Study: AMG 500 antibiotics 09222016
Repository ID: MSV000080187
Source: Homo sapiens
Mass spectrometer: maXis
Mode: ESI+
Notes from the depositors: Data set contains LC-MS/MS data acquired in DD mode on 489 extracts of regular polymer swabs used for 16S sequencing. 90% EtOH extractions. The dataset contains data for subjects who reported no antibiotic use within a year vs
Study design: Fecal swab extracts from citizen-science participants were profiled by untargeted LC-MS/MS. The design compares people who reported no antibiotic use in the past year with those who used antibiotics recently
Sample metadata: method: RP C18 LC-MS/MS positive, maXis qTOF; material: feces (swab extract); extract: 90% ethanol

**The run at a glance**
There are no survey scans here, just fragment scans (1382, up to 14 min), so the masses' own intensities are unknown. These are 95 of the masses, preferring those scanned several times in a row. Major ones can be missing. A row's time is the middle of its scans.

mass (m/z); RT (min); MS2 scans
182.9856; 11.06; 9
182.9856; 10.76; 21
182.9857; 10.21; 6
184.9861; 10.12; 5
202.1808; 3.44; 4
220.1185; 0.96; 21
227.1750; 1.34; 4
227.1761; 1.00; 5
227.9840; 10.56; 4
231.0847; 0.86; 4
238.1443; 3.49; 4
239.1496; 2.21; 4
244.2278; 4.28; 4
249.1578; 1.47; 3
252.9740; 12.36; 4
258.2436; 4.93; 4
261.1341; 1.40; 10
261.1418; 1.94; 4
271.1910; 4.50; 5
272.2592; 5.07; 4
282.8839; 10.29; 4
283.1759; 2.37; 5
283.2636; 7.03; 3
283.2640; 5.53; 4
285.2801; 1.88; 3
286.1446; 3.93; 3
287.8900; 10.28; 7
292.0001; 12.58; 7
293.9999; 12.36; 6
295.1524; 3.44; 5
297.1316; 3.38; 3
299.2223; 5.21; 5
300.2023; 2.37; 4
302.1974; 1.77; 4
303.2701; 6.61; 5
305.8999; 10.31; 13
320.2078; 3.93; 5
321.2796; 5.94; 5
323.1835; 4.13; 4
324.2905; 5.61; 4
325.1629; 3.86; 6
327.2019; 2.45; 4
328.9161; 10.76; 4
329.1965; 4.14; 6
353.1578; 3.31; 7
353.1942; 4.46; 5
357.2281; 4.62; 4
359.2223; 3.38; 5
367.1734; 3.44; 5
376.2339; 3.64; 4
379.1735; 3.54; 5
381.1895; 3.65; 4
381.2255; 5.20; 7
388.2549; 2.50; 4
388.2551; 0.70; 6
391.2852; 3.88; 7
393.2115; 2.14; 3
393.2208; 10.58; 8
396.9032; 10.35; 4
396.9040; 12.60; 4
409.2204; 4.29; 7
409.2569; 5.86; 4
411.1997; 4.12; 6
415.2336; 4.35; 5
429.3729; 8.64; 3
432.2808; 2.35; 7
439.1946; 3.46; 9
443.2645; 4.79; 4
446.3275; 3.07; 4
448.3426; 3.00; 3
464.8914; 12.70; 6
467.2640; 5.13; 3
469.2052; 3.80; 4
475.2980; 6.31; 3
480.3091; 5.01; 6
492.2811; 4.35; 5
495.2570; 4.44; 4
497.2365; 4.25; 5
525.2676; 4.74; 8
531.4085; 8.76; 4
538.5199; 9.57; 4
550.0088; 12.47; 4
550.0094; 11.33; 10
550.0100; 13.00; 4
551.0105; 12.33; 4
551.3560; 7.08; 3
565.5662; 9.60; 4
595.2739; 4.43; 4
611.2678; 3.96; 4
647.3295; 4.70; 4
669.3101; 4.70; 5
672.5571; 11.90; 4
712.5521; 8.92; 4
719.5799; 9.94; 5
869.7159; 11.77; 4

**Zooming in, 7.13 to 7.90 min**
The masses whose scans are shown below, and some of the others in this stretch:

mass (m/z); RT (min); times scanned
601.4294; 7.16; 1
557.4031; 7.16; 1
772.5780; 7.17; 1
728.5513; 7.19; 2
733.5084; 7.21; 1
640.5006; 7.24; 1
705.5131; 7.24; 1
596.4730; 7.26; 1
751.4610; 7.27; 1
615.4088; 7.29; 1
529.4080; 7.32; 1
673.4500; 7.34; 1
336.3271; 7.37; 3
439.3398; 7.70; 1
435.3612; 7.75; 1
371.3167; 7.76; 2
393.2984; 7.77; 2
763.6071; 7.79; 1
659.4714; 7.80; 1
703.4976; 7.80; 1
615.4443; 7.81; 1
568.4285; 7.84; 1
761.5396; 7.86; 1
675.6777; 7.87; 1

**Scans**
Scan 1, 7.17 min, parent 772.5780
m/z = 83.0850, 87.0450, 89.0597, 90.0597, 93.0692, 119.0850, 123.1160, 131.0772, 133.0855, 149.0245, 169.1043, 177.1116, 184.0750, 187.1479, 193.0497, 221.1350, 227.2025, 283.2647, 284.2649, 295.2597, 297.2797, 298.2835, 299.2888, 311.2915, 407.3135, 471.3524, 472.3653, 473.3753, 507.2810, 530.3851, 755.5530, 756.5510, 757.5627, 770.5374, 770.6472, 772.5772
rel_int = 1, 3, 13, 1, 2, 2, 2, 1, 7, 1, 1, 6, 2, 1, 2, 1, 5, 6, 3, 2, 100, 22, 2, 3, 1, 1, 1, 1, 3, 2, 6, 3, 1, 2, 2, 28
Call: Likely formula C39H78O13 ([M+NH4]+, ion C39H82NO13+). Confidence 0.79.
Peaks:
772.5772 = C39H82NO13+ precursor
755.5530 = C39H79O13+ loss of NH3
297.2797 = C19H37O2+
177.1116 = C8H17O4+
133.0855 = C6H13O3+
89.0597 = C4H9O2+
Ranked candidates for C39H78O13 [M+NH4]+:
CCCCCCCCCCCCCCCCC(=O)OCCOCCOCCOCCOCCOCCOCCOCCOCCOCCOCCO (in silico) 0.19
other 0.81

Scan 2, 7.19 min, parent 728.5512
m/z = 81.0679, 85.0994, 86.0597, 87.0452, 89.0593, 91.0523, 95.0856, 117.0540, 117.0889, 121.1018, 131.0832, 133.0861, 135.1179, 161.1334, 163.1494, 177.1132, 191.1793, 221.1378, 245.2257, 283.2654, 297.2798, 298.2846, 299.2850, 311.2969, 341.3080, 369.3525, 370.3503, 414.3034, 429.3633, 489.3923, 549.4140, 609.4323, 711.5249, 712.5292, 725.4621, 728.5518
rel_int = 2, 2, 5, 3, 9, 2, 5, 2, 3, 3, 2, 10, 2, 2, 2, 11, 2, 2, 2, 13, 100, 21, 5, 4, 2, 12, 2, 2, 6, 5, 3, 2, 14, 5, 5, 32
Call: Mass differences fit NH3 to 711.5249. Small ions: 133.0861 C6H13O3+, 95.0856 C7H11+, 89.0593 C4H9O2+.

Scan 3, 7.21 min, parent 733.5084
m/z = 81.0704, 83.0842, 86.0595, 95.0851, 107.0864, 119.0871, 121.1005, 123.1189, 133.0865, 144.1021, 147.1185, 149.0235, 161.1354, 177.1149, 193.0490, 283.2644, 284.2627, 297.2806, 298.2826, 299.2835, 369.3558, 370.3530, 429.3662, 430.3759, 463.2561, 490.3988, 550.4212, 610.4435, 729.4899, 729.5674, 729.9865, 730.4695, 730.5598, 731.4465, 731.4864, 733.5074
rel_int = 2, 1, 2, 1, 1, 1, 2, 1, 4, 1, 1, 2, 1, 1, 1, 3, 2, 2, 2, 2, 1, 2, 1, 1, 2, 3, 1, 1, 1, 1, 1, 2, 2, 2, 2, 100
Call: Small ions: 144.1021 C7H14NO2+, 95.0851 C7H11+, 86.0595 C4H8NO+, 81.0704 C6H9+.

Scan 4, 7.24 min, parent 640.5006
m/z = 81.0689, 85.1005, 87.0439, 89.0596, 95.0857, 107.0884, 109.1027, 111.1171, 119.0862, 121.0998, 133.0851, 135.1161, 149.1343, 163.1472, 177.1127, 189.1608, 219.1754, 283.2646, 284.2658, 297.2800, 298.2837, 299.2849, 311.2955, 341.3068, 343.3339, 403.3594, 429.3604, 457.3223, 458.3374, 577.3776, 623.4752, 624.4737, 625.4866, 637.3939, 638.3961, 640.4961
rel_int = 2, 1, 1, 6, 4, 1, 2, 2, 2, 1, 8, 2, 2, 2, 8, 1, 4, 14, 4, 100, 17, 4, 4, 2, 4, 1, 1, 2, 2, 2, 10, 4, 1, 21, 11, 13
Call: Likely formula C33H66O10 ([M+NH4]+, ion C33H70NO10+).

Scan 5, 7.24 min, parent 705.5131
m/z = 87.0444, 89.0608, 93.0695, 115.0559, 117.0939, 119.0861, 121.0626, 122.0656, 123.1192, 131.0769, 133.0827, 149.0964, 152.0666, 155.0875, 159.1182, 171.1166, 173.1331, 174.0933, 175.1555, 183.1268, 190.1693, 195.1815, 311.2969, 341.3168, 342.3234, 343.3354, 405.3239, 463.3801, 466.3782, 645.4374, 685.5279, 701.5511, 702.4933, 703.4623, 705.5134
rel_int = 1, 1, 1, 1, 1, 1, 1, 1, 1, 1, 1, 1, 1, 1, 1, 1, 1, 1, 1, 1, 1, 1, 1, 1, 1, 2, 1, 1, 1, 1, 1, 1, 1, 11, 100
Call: Small ions: 149.0964 C10H13O+, 119.0861 C9H11+, 93.0695 C7H9+, 87.0444 C4H7O2+.

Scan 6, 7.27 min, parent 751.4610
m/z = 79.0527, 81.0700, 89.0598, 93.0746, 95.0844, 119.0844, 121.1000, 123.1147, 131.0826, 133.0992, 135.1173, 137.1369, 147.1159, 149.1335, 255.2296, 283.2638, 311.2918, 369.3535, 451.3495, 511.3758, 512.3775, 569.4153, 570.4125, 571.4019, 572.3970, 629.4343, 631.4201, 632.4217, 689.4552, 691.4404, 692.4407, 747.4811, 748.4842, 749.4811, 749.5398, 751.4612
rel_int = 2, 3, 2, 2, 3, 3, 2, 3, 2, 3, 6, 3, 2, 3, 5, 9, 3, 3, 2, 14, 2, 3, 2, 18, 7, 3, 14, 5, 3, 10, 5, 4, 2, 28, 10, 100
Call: Tentative composition C39H68NaO12+.

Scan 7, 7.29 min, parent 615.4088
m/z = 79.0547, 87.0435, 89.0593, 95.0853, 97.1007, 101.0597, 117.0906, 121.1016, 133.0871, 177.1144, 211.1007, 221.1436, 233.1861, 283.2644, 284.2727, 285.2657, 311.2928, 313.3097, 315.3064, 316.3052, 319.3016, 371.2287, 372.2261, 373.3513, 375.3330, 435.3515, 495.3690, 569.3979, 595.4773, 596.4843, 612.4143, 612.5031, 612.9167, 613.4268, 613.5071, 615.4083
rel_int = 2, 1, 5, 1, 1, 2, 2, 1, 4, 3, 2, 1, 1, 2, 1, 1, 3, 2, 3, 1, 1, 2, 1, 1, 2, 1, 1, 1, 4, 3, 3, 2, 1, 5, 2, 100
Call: Small ions: 121.1016 C9H13+, 117.0906 C6H13O2+, 101.0597 C5H9O2+, 97.1007 C7H13+, 95.0853 C7H11+, 89.0593 C4H9O2+, 87.0435 C4H7O2+, 79.0547 C6H7+. Commonly read as 89.0593 (polyethylene glycol unit), though other structures fit.

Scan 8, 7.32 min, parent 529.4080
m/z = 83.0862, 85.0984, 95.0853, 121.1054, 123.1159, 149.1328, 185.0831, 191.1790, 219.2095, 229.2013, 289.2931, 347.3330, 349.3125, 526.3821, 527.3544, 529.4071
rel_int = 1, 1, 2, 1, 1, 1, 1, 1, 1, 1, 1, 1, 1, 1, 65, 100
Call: Tentative composition C28H58NaO7+. Another ion of the same compound would help confirm this.

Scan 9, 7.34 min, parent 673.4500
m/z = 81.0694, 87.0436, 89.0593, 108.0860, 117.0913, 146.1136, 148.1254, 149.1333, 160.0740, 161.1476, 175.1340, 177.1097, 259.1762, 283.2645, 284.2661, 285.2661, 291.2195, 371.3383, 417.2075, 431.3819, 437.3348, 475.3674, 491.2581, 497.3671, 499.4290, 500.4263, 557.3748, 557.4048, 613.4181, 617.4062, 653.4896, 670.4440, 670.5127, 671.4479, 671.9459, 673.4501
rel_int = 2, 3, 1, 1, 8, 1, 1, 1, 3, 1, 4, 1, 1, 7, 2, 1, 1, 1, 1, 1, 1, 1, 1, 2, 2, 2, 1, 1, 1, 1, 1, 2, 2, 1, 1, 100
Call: Small ions: 117.0913 C6H13O2+, 89.0593 C4H9O2+, 87.0436 C4H7O2+, 81.0694 C6H9+.

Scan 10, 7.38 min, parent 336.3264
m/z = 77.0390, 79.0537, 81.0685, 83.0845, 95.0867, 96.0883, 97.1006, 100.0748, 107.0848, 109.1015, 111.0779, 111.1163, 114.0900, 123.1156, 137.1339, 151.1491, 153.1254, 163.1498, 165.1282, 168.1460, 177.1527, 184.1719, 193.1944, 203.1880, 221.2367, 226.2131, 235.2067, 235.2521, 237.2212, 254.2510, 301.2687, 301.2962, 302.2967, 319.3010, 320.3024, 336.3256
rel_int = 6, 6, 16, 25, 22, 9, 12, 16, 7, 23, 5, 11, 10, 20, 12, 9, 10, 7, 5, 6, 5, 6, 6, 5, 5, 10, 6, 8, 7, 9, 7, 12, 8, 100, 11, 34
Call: The ion is C22H42NO+.

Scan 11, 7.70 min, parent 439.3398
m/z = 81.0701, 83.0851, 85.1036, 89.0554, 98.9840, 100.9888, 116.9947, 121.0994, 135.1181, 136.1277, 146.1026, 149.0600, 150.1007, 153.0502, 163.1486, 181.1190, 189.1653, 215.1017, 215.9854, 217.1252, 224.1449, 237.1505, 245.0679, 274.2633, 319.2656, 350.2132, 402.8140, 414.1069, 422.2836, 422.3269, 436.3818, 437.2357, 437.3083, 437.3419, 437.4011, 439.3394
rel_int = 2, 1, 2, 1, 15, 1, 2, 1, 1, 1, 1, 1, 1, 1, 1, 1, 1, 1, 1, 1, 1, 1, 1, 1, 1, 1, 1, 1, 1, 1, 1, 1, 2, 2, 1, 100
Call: Small ions: 163.1486 C12H19+, 83.0851 C6H11+, 81.0701 C6H9+.

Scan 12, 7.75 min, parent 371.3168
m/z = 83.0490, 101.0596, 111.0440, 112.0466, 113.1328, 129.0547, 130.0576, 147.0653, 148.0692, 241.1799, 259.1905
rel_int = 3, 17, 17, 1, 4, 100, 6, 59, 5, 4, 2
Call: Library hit: Di(2-ethylhexyl) adipate; C22H42O4; [M+H]+; CCCCC(CC)COC(=O)CCCCC(=O)OCC(CC)CCCC.
Peaks:
259.1905 = C14H27O4+ from *OC(=O)CCCCC(=O)OCC(CC)CCCC
241.1799 = C14H25O3+ from *C(=O)CCCCC(=O)OCC(CC)CCCC
147.0653 = C6H11O4+
129.0547 = C6H9O3+
111.0440 = C6H7O2+
101.0596 = C5H9O2+

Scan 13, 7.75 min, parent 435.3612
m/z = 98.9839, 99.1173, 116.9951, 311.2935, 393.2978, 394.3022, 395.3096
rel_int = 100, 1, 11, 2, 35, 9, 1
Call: [M+H]+ of C24H51O4P; a weak lead is Tris(2-ethylhexyl)phosphate, CCCCC(CC)COP(=O)(OCC(CC)CCCC)OCC(CC)CCCC or something close to it. Confidence 0.56.
Peaks:
98.9839 = H4O4P+
Ranked candidates for C24H51O4P [M+H]+:
Tris(2-ethylhexyl)phosphate, CCCCC(CC)COP(=O)(OCC(CC)CCCC)OCC(CC)CCCC 0.33
trioctyl phosphate, CCCCCCCCOP(=O)(OCCCCCCCC)OCCCCCCCC 0.12
trioctan-4-yl phosphate, CCCCC(CCC)OP(=O)(OC(CCC)CCCC)OC(CCC)CCCC 0.04
tris(6-methylheptan-2-yl) phosphate, CC(C)CCCC(C)OP(=O)(OC(C)CCCC(C)C)OC(C)CCCC(C)C 0.04
trioctan-2-yl phosphate, CCCCCCC(C)OP(=O)(OC(C)CCCCCC)OC(C)CCCCCC 0.03
other 0.44

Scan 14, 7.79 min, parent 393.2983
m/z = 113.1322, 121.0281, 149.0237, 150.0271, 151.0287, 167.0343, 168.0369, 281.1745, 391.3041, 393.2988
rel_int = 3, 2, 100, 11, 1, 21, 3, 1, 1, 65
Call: Appears at about the same time as scan 12, and the two masses fit one molecule, C22H42O4, as [M+H]+ there and [M+Na]+ here. So this ion is probably C22H42NaO4+.

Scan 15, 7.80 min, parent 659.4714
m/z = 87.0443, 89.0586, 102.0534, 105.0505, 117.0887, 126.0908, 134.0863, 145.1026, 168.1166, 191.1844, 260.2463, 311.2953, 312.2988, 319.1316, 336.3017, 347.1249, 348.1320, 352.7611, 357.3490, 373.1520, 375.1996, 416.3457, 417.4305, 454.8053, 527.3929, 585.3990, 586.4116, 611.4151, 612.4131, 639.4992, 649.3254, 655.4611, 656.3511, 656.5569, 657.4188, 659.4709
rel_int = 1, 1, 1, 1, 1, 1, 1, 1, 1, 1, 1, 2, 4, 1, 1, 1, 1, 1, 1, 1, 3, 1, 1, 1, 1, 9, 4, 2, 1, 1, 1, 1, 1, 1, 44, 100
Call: Tentative composition C34H68NaO10+. This scan alone may not settle the call.

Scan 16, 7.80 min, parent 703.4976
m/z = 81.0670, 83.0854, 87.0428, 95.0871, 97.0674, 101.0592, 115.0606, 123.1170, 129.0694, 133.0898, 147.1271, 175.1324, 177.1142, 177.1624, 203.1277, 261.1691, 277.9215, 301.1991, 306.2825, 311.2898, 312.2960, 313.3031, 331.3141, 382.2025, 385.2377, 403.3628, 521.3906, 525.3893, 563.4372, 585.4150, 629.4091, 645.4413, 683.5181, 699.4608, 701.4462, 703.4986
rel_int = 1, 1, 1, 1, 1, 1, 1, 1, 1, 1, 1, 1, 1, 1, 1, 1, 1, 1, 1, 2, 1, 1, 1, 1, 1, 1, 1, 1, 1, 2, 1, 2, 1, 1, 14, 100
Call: Small ions: 129.0694 C10H9+, 123.1170 C9H15+, 83.0854 C6H11+.

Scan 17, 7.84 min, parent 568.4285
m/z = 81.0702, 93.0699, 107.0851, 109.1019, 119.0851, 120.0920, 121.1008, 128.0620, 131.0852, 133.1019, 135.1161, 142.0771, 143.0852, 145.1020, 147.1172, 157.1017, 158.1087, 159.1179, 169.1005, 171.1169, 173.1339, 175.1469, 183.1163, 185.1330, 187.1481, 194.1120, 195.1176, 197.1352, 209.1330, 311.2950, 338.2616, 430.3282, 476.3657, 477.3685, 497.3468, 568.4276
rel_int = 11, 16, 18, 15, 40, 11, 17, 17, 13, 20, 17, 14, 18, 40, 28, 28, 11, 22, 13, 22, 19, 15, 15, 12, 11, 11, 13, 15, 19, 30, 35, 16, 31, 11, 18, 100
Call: Small ions: 171.1169 C13H15+, 157.1017 C12H13+, 147.1172 C11H15+, 143.0852 C11H11+, 131.0852 C10H11+, 121.1008 C9H13+, 119.0851 C9H11+, 107.0851 C8H11+, 93.0699 C7H9+, 81.0702 C6H9+.

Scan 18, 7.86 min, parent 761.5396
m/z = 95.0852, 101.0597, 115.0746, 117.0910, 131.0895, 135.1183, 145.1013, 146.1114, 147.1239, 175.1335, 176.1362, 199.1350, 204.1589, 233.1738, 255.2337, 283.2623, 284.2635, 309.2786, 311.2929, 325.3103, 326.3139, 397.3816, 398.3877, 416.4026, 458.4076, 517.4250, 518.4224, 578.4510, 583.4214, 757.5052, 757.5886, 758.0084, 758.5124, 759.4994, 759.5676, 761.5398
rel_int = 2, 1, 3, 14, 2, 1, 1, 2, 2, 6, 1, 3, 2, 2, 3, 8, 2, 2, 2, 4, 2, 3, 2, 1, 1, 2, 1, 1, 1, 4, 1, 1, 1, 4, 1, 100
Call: Small ions: 147.1239 C5H15N4O+, 145.1013 C11H13+, 117.0910 C6H13O2+, 101.0597 C5H9O2+, 95.0852 C7H11+.

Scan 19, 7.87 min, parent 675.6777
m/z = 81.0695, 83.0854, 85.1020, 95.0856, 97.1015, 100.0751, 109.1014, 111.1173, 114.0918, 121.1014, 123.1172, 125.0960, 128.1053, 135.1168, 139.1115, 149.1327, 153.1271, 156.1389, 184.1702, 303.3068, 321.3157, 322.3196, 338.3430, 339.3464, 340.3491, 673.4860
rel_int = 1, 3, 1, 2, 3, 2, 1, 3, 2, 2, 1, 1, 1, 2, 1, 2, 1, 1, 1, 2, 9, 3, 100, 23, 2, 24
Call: The ion is C44H87N2O2+.

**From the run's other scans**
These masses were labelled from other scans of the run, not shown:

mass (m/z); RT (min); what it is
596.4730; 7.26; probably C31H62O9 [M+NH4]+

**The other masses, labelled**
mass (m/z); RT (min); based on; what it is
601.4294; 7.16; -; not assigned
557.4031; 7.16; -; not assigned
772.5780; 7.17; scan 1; probably C39H78O13 [M+NH4]+
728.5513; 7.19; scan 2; not assigned
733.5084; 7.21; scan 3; not assigned
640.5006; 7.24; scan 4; probably C33H66O10 [M+NH4]+
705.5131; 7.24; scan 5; not assigned
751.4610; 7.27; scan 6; tentatively C39H68NaO12+
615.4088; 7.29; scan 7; not assigned
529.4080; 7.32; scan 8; tentatively C28H58NaO7+
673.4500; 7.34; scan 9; not assigned
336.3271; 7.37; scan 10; probably C22H42NO+
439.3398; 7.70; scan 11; not assigned
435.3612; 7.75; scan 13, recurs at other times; tentatively Tris(2-ethylhexyl)phosphate or an isomer, C24H51O4P [M+H]+, usually a lab contaminant (perhaps background, or a peak's tail)
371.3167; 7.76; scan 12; putatively Di(2-ethylhexyl) adipate, C22H42O4 [M+H]+, usually a lab contaminant
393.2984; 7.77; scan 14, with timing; probably [M+Na]+ of the molecule that gives 371.3167 (putatively Di(2-ethylhexyl) adipate), usually a lab contaminant
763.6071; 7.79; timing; probably [2M+Na]+ of the molecule that gives 371.3167 (putatively Di(2-ethylhexyl) adipate), usually a lab contaminant
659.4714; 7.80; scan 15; tentatively C34H68NaO10+
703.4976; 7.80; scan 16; not assigned
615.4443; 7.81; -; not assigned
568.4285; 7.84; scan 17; not assigned
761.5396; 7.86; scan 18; not assigned
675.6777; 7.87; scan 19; probably C44H87N2O2+

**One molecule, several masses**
- At 7.76 min, 3 masses probably come from one molecule, putatively Di(2-ethylhexyl) adipate (C22H42O4), usually a lab contaminant: 371.3167 [M+H]+, 393.2984 [M+Na]+ and 763.6071 [2M+Na]+.